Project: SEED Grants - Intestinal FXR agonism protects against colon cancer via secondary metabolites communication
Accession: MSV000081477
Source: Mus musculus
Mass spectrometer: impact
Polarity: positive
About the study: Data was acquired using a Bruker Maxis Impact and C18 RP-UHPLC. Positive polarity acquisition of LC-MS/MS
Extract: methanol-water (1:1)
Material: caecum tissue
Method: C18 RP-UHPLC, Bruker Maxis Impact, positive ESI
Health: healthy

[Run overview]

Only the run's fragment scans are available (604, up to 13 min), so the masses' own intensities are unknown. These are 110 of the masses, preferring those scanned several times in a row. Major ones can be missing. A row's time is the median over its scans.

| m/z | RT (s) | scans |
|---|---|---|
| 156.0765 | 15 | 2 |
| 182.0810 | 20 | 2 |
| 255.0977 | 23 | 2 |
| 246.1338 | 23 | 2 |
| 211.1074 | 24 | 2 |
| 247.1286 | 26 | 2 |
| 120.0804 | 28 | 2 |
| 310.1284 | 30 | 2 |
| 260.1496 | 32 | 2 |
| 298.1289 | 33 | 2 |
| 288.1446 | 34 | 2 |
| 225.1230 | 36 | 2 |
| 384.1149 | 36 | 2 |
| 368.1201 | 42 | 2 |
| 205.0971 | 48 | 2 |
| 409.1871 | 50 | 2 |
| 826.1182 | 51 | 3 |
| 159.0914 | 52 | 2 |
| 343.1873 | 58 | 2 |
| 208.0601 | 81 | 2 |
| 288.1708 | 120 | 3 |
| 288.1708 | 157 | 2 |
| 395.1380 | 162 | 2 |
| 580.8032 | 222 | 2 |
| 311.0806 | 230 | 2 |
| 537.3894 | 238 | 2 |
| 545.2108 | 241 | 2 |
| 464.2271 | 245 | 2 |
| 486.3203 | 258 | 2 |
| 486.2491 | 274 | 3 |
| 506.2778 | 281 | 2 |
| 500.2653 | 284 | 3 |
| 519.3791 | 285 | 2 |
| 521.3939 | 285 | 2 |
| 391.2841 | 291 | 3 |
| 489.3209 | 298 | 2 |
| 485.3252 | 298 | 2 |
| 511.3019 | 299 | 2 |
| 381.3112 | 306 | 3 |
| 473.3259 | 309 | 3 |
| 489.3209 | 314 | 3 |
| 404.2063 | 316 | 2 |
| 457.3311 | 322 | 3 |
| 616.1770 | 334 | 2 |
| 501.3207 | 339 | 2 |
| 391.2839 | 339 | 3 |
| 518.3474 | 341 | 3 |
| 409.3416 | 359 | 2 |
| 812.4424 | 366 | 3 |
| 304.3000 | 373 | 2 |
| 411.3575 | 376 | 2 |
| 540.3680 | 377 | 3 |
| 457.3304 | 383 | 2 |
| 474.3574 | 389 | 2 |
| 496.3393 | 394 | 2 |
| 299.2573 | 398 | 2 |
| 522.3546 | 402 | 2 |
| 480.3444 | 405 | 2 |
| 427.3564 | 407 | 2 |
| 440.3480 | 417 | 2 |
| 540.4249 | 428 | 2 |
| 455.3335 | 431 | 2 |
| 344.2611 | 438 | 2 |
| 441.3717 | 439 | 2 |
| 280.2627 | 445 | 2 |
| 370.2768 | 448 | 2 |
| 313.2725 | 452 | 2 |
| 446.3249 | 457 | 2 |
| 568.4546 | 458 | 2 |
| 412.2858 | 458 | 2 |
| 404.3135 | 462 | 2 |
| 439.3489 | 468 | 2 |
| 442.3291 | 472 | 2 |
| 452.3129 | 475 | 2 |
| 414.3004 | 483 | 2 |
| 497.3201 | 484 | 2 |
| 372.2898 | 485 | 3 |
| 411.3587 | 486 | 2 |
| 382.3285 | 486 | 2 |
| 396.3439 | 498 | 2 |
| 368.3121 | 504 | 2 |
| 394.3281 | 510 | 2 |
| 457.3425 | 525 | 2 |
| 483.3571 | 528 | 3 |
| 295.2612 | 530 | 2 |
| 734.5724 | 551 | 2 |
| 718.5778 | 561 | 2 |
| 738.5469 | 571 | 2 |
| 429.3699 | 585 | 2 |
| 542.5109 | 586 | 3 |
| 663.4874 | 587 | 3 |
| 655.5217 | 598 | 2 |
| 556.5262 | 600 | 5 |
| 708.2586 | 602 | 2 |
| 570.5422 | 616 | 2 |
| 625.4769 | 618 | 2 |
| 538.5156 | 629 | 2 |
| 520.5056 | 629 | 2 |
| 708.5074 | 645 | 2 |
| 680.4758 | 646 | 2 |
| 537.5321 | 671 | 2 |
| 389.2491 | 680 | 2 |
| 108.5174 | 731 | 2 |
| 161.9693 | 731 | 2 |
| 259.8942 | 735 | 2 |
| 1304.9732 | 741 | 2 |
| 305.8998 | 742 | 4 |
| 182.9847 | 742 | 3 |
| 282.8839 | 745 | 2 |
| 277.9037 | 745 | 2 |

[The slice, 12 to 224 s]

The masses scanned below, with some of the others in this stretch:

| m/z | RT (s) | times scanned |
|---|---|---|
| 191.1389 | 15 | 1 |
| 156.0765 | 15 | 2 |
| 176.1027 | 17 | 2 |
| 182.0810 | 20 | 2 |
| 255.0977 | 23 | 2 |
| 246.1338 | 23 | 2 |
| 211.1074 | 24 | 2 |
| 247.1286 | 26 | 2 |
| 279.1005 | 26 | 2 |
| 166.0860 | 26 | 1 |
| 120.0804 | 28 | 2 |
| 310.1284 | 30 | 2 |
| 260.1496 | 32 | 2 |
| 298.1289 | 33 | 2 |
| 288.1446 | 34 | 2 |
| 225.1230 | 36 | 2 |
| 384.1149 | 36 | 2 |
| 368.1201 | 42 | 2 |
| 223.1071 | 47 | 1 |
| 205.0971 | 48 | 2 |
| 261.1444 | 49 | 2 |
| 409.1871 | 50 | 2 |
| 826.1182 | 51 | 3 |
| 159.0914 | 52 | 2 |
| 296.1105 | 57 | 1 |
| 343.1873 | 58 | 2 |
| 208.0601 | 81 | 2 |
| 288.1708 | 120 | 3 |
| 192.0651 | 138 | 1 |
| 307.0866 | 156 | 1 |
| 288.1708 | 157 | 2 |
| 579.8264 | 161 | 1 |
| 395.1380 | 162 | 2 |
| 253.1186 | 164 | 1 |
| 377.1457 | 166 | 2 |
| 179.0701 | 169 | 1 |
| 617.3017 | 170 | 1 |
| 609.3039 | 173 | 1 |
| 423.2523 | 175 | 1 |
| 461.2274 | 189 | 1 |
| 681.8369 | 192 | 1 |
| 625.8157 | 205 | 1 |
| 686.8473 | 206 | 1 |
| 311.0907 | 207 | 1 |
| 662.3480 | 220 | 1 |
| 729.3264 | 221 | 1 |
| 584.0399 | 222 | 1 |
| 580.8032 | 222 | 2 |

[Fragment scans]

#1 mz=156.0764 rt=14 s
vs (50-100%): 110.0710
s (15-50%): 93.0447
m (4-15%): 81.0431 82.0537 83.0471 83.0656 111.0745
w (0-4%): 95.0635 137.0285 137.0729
Putatively histidine (C6H9N3O2, [M+H]+): NC(Cc1cnc[nH]1)C(=O)O. Compound class: Organic acids and derivatives > Carboxylic acids and derivatives.
Peak assignments: 93.0447: C5H5N2+; 110.0710: C5H8N3+ histidine immonium

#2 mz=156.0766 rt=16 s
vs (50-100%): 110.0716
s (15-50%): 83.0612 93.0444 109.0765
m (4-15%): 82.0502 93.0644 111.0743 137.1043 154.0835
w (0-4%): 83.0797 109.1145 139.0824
Likely histidine, NC(Cc1c[nH]cn1)C(=O)O (C6H9N3O2, [M+H]+). (p = 0.90). Likely class: Carboxylic acids and derivatives.
Structure candidates for C6H9N3O2 [M+H]+, most likely first: 90% histidine, NC(Cc1c[nH]cn1)C(=O)O; 10% none of these
Peak assignments: 83.0612: C4H7N2+ (piece *Cc1c[nH]cn1); 93.0444: C5H5N2+; 110.0716: C5H8N3+ histidine immonium

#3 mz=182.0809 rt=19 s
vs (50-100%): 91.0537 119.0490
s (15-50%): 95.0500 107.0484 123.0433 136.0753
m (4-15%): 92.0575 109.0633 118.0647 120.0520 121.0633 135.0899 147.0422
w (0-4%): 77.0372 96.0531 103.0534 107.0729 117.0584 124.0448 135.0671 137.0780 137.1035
Putatively Tyrosine (C9H11NO3, [M+H]+): C(N)(Cc1ccc(O)cc1)C(=O)O. Compound class: Organic acids and derivatives / Carboxylic acids and derivatives.
Peak assignments: 77.0372: C6H5+ phenyl; 91.0537: C7H7+ benzyl/tropylium; 95.0500: C6H7O+ (piece *c1ccc(O)cc1); 107.0484: C7H7O+ hydroxybenzyl; 109.0633: C7H9O+ (piece *Cc1ccc(O)cc1); 119.0490: C8H7O+; 121.0633: C8H9O+; 123.0433: C7H7O2+; 136.0753: C8H10NO+ tyrosine immonium

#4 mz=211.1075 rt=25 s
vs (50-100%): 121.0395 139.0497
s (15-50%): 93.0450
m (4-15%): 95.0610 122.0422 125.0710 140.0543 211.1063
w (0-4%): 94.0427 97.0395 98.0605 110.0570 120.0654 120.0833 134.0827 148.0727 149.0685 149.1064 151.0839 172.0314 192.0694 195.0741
C10H15N2O3+; most likely C10H14N2O3 as [M+H]+. No structure assigned. (p = 0.99).
Structure candidates for C10H14N2O3 [M+H]+, most likely first: 12% COCCCOC(=O)C=Cc1cnc[nH]1 (in silico); 3% CC(O)C(C)OC(=O)C=Cc1cnc[nH]1 (in silico); 85% none of these
Peak assignments: 93.0450: C5H5N2+; 95.0610: C5H7N2+; 121.0395: C6H5N2O+; 125.0710: C6H9N2O+; 139.0497: C6H7N2O2+; 211.1063: precursor

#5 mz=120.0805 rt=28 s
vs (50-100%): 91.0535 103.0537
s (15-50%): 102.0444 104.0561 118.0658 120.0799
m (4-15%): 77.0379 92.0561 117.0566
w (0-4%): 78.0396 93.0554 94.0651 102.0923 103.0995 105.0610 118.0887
Composition C8H10N+; not identified further. (p = 1.00).
Peak assignments: 77.0379: C6H5+; 91.0535: C7H7+; 103.0537: C8H7+; 120.0799: precursor

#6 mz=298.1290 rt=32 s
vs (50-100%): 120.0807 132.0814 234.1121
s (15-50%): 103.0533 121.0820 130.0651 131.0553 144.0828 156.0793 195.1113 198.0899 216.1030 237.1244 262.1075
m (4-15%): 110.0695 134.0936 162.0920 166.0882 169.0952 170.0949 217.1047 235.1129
C14H20NO6+; most likely C14H19NO6 as [M+H]+. No structure assigned. (p = 0.96). Likely class: Carboxylic acids and derivatives.
Structure candidates for C14H19NO6 [M+H]+, most likely first: 28% O=C(O)C(Cc1ccccc1)NCC1(O)OCC(O)C1O; 5% O=CC(NC(Cc1ccccc1)C(=O)O)C(O)C(O)CO (in silico); 3% O=C(O)C(Cc1ccccc1)N=CC(O)C(O)C(O)CO (in silico); 64% none of these
Peak assignments: 103.0533: C8H7+; 120.0807: C8H10N+; 130.0651: C9H8N+; 132.0814: C9H10N+; 156.0793: C11H10N+; 162.0920: C10H12NO+; 170.0949: C12H12N+; 198.0899: C13H12NO+; 234.1121: C13H16NO3+; 262.1075: C14H16NO4+

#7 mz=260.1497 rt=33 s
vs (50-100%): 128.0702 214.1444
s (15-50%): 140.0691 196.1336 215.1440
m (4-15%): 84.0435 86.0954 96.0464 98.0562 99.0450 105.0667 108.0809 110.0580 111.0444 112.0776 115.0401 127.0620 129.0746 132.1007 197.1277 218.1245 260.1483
C12H22NO5+; most likely C12H21NO5 as [M+H]+. No structure assigned. (p = 0.91). Likely class: Carboxylic acids and derivatives.
Structure candidates for C12H21NO5 [M+H]+, most likely first: 17% CC(=O)C(CCC(=O)O)NC(CC(C)C)C(=O)O (in silico); 83% none of these
Peak assignments: 84.0435: C4H6NO+; 86.0954: C5H12N+; 99.0450: C5H7O2+; 108.0809: C7H10N+; 111.0444: C6H7O2+; 128.0702: C6H10NO2+; 132.1007: C6H14NO2+; 140.0691: C7H10NO2+; 196.1336: C11H18NO2+; 214.1444: C11H20NO3+; 260.1483: precursor

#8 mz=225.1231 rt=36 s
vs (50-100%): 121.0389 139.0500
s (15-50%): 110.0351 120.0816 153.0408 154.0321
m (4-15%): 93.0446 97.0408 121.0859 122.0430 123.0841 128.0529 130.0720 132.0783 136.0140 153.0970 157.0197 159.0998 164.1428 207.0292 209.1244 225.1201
C11H17N2O3+; most likely C11H16N2O3 as [M+H]+. No structure assigned. (p = 0.75).
Peak assignments: 93.0446: C5H5N2+; 110.0351: C6H6O2+•; 120.0816: C8H10N+; 121.0389: C6H5N2O+; 136.0140: C7H4O3+•; 139.0500: C6H7N2O2+; 153.0408: C7H7NO3+•; 225.1201: precursor

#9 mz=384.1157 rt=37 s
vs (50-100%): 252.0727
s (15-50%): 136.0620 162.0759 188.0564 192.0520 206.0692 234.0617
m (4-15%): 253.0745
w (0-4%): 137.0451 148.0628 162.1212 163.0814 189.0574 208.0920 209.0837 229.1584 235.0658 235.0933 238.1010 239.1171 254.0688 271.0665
S-N6-succinyladenosine, C14H17N5O8, [M+H]+, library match (level 2). SMILES O=C(O)CC(Nc1ncnc2c1ncn2C1OC(CO)C(O)C1O)C(=O)O. Compound class: Nucleosides, nucleotides, and analogues / Purine nucleosides.
Peak assignments: 136.0620: C5H6N5+ protonated adenine; 188.0564: C8H6N5O+; 192.0520: C7H6N5O2+; 206.0692: C13H8N3+; 252.0727: C9H10N5O4+ (piece *n1cnc2c(NC(CC(=O)O)C(=O)O)ncnc21)

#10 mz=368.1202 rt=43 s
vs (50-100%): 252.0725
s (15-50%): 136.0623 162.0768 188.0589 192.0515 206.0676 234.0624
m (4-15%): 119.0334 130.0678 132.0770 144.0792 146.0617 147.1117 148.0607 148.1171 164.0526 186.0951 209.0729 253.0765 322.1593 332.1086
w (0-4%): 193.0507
C14H18N5O7+; most likely C14H17N5O7 as [M+H]+. No structure assigned. (p = 0.96). Likely class: Purine nucleosides.
Structure candidates for C14H17N5O7 [M+H]+, most likely first: 22% O=C(O)CC(Nc1ncnc2c1ncn2C1CC(O)C(CO)O1)C(=O)O (in silico); 78% none of these
Peak assignments: 119.0334: C4H7O4+; 132.0770: C4H10N3O2+; 136.0623: C5H6N5+; 144.0792: C10H10N+; 188.0589: C10H8N2O2+•; 192.0515: C7H6N5O2+; 206.0676: C8H8N5O2+; 234.0624: C9H8N5O3+; 252.0725: C9H10N5O4+

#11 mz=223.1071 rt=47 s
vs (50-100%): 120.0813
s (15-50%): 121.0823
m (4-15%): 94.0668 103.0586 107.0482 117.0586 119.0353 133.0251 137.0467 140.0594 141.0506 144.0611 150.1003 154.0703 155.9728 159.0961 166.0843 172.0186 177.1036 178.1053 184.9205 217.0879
C11H15N2O3+; most likely C11H14N2O3 as [M+H]+. No structure assigned. (p = 0.96). Likely class: Carboxylic acids and derivatives.
Structure candidates for C11H14N2O3 [M+H]+, most likely first: 28% Glycyl-phenylalanine, NCC(=O)NC(Cc1ccccc1)C(=O)O; 4% 2-(methylcarbamoylamino)-3-phenylpropanoic acid, CNC(=O)NC(Cc1ccccc1)C(=O)O; 68% none of these
Peak assignments: 107.0482: C7H7O+; 120.0813: C8H10N+; 137.0467: C7H7NO2+•

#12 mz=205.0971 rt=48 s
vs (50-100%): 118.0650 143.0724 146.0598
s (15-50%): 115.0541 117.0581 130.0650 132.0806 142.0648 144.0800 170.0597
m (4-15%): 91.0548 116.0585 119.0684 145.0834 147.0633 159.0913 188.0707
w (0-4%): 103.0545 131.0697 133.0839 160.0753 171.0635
Neutral formula C11H12N2O2 ([M+H]+); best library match Tryptophan, SMILES c1ccc2c(CC(N)C(=O)O)c[nH]c2c1. Class: Indoles and derivatives.
Peak assignments: 91.0548: C7H7+; 115.0541: C9H7+; 117.0581: C8H7N+•; 118.0650: C8H8N+ (piece *c1c[nH]c2ccccc12); 130.0650: C9H8N+ indolylmethyl (quinolinium); 132.0806: C9H10N+ (piece *Cc1c[nH]c2ccccc12); 142.0648: C10H8N+; 143.0724: C10H9N+•; 144.0800: C10H10N+; 146.0598: C9H8NO+; 159.0913: C10H11N2+ tryptophan immonium; 170.0597: C11H8NO+; 188.0707: C11H10NO2+

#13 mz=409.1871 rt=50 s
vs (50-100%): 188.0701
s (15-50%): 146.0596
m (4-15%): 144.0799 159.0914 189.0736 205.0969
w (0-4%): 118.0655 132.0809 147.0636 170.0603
Composition C22H25N4O4+; not identified further. (p = 0.99). Likely class: Indoles and derivatives.
Peak assignments: 144.0799: C10H10N+; 146.0596: C9H8NO+; 159.0914: C10H11N2+; 188.0701: C11H10NO2+; 205.0969: C11H13N2O2+

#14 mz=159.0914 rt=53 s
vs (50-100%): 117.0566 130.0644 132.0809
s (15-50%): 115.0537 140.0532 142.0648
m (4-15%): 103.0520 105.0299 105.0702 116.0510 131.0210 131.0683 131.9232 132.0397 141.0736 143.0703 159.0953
C10H11N2+; most likely C10H10N2 as [M+H]+. No structure assigned. (p = 0.94). Likely class: Indoles and derivatives.
Structure candidates for C10H10N2 [M+H]+, most likely first: 39% 1,2,3,4-tetrahydropyrrolo[2,3-b]indole, c1ccc2c3c([nH]c2c1)NCC3; 10% 3-(aziridin-2-yl)-1H-indole, c1ccc2c(C3CN3)c[nH]c2c1; 6% 2-(1H-indol-3-yl)ethanimine, N=CCc1c[nH]c2ccccc12; 45% none of these
Peak assignments: 105.0702: C8H9+; 115.0537: C9H7+; 117.0566: C8H7N+•; 130.0644: C9H8N+; 132.0809: C9H10N+; 142.0648: C10H8N+

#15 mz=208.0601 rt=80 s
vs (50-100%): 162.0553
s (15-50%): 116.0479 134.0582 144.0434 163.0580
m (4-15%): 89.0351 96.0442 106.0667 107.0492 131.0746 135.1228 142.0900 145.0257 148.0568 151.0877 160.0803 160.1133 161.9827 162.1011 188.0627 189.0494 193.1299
Composition C10H10NO4+; not identified further. Another ion of the same compound would help confirm this. (p = 0.95).
Peak assignments: 96.0442: C5H6NO+; 107.0492: C7H7O+; 116.0479: C8H6N+; 144.0434: C9H6NO+; 162.0553: C9H8NO2+

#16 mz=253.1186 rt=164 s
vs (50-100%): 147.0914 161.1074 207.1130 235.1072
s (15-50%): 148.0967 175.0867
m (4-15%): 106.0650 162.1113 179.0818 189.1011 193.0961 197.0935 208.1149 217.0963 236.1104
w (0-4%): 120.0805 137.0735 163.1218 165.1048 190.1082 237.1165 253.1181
C12H17N2O4+; most likely C12H16N2O4 as [M+H]+. No structure assigned. (p = 0.99). Likely class: Diazines.
Structure candidates for C12H16N2O4 [M+H]+, most likely first: 43% 3-ethyl-2,5-pyrazinedipropanoic acid, CCc1nc(CCC(=O)O)cnc1CCC(=O)O; 11% Cc1nc(CCC(=O)O)c(C)nc1CCC(=O)O; 3% O=C(O)CCCc1cnc(CCCC(=O)O)cn1 (in silico); 43% none of these
Peak assignments: 106.0650: C7H8N+; 147.0914: C9H11N2+; 161.1074: C10H13N2+; 175.0867: C10H11N2O+; 179.0818: C9H11N2O2+; 189.1011: C11H13N2O+; 193.0961: C10H13N2O2+; 207.1130: C11H15N2O2+; 217.0963: C12H13N2O2+; 235.1072: C12H15N2O3+; 253.1181: precursor

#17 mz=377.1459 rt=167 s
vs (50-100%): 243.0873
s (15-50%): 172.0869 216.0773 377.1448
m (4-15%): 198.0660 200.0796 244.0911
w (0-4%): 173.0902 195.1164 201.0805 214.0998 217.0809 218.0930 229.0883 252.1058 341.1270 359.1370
[M+H]+ of Riboflavin (C17H20N4O6); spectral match. Cc1cc2nc3c(=O)[nH]c(=O)nc-3n(CC(O)C(O)C(O)CO)c2cc1C. (Pteridines and derivatives).
Peak assignments: 172.0869: C10H10N3+; 198.0660: C11H8N3O+; 377.1448: precursor

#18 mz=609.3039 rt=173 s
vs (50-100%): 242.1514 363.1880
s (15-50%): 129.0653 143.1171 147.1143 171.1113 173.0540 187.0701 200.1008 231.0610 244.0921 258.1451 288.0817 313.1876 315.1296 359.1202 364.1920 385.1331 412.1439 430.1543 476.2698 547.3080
Low-mass fragments fit 173.0540 C6H9N2O4+.

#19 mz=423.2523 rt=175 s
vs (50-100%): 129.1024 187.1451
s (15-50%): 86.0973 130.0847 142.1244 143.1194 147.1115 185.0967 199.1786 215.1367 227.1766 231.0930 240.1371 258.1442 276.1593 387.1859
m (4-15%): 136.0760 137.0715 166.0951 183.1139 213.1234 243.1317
Low-mass fragments fit 147.1115 C6H15N2O2+, 136.0760 C8H10NO+, 86.0973 C5H12N+. Often a marker: 86.0973 (leucine or isoleucine immonium); isomers are possible.

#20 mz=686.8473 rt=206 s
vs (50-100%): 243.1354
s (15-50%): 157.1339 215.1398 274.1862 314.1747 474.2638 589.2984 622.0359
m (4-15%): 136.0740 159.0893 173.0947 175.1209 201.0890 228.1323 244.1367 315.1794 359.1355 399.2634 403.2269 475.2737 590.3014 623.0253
Low-mass fragments fit 157.1339 C8H17N2O+.

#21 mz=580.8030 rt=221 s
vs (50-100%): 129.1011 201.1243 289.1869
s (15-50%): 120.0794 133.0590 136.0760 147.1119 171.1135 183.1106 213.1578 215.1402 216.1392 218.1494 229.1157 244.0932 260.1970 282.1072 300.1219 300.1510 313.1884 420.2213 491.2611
Low-mass fragments fit 147.1119 C6H15N2O2+, 136.0760 C8H10NO+. Often a marker: 136.0760 (tyrosine immonium); isomers are possible.

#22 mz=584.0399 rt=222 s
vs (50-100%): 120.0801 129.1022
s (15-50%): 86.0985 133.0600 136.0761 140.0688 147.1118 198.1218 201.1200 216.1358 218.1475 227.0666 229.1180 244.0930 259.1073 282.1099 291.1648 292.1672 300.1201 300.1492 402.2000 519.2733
Low-mass fragments fit 147.1118 C6H15N2O2+, 136.0761 C8H10NO+, 120.0801 C8H10N+. Often a marker: 136.0761 (tyrosine immonium), 120.0801 (phenylalanine immonium); isomers are possible.

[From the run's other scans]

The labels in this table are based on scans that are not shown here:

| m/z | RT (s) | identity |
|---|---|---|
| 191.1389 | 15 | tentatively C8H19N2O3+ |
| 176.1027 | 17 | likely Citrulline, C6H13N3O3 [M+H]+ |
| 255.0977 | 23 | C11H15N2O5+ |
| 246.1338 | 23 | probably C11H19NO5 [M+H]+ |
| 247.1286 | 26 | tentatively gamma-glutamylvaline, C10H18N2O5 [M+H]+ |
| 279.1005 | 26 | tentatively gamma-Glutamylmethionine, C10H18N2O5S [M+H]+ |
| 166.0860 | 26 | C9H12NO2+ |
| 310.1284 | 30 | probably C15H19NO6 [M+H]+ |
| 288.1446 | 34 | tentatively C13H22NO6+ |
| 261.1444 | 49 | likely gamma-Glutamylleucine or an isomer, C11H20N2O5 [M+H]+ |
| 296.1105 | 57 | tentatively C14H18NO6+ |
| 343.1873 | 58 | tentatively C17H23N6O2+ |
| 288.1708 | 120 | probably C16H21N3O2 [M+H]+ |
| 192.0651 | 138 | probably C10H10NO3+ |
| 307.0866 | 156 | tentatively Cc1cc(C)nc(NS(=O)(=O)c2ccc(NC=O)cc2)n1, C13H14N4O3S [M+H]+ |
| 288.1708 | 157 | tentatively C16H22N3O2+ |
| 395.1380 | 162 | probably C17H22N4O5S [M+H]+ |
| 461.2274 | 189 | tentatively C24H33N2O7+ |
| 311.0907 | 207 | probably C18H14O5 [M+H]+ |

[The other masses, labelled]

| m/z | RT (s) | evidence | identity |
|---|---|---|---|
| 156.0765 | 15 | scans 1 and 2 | putatively histidine, C6H9N3O2 [M+H]+ |
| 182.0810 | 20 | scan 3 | putatively Tyrosine, C9H11NO3 [M+H]+ |
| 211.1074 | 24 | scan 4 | probably C10H14N2O3 [M+H]+ |
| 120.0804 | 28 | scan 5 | C8H10N+ |
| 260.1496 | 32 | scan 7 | probably C12H21NO5 [M+H]+ |
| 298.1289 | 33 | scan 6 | probably C14H19NO6 [M+H]+ |
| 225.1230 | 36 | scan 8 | probably C11H16N2O3 [M+H]+ |
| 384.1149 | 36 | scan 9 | putatively S-N6-succinyladenosine, C14H17N5O8 [M+H]+ |
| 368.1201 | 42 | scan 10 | probably C14H17N5O7 [M+H]+ |
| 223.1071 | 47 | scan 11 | probably C11H14N2O3 [M+H]+ |
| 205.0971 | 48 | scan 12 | putatively Tryptophan, C11H12N2O2 [M+H]+ |
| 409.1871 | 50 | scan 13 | C22H25N4O4+ |
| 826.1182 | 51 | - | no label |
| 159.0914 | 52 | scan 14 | probably C10H10N2 [M+H]+ |
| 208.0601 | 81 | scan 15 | probably C10H10NO4+ |
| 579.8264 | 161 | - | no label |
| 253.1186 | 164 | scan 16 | probably C12H16N2O4 [M+H]+ |
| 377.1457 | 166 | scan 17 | putatively Riboflavin, C17H20N4O6 [M+H]+ |
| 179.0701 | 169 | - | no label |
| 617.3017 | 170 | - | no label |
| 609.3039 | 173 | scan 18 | no label |
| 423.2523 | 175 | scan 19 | no label |
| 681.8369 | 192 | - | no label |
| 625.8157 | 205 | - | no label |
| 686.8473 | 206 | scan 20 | no label |
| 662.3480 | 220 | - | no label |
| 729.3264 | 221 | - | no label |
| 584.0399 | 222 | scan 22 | no label |
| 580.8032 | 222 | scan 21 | no label |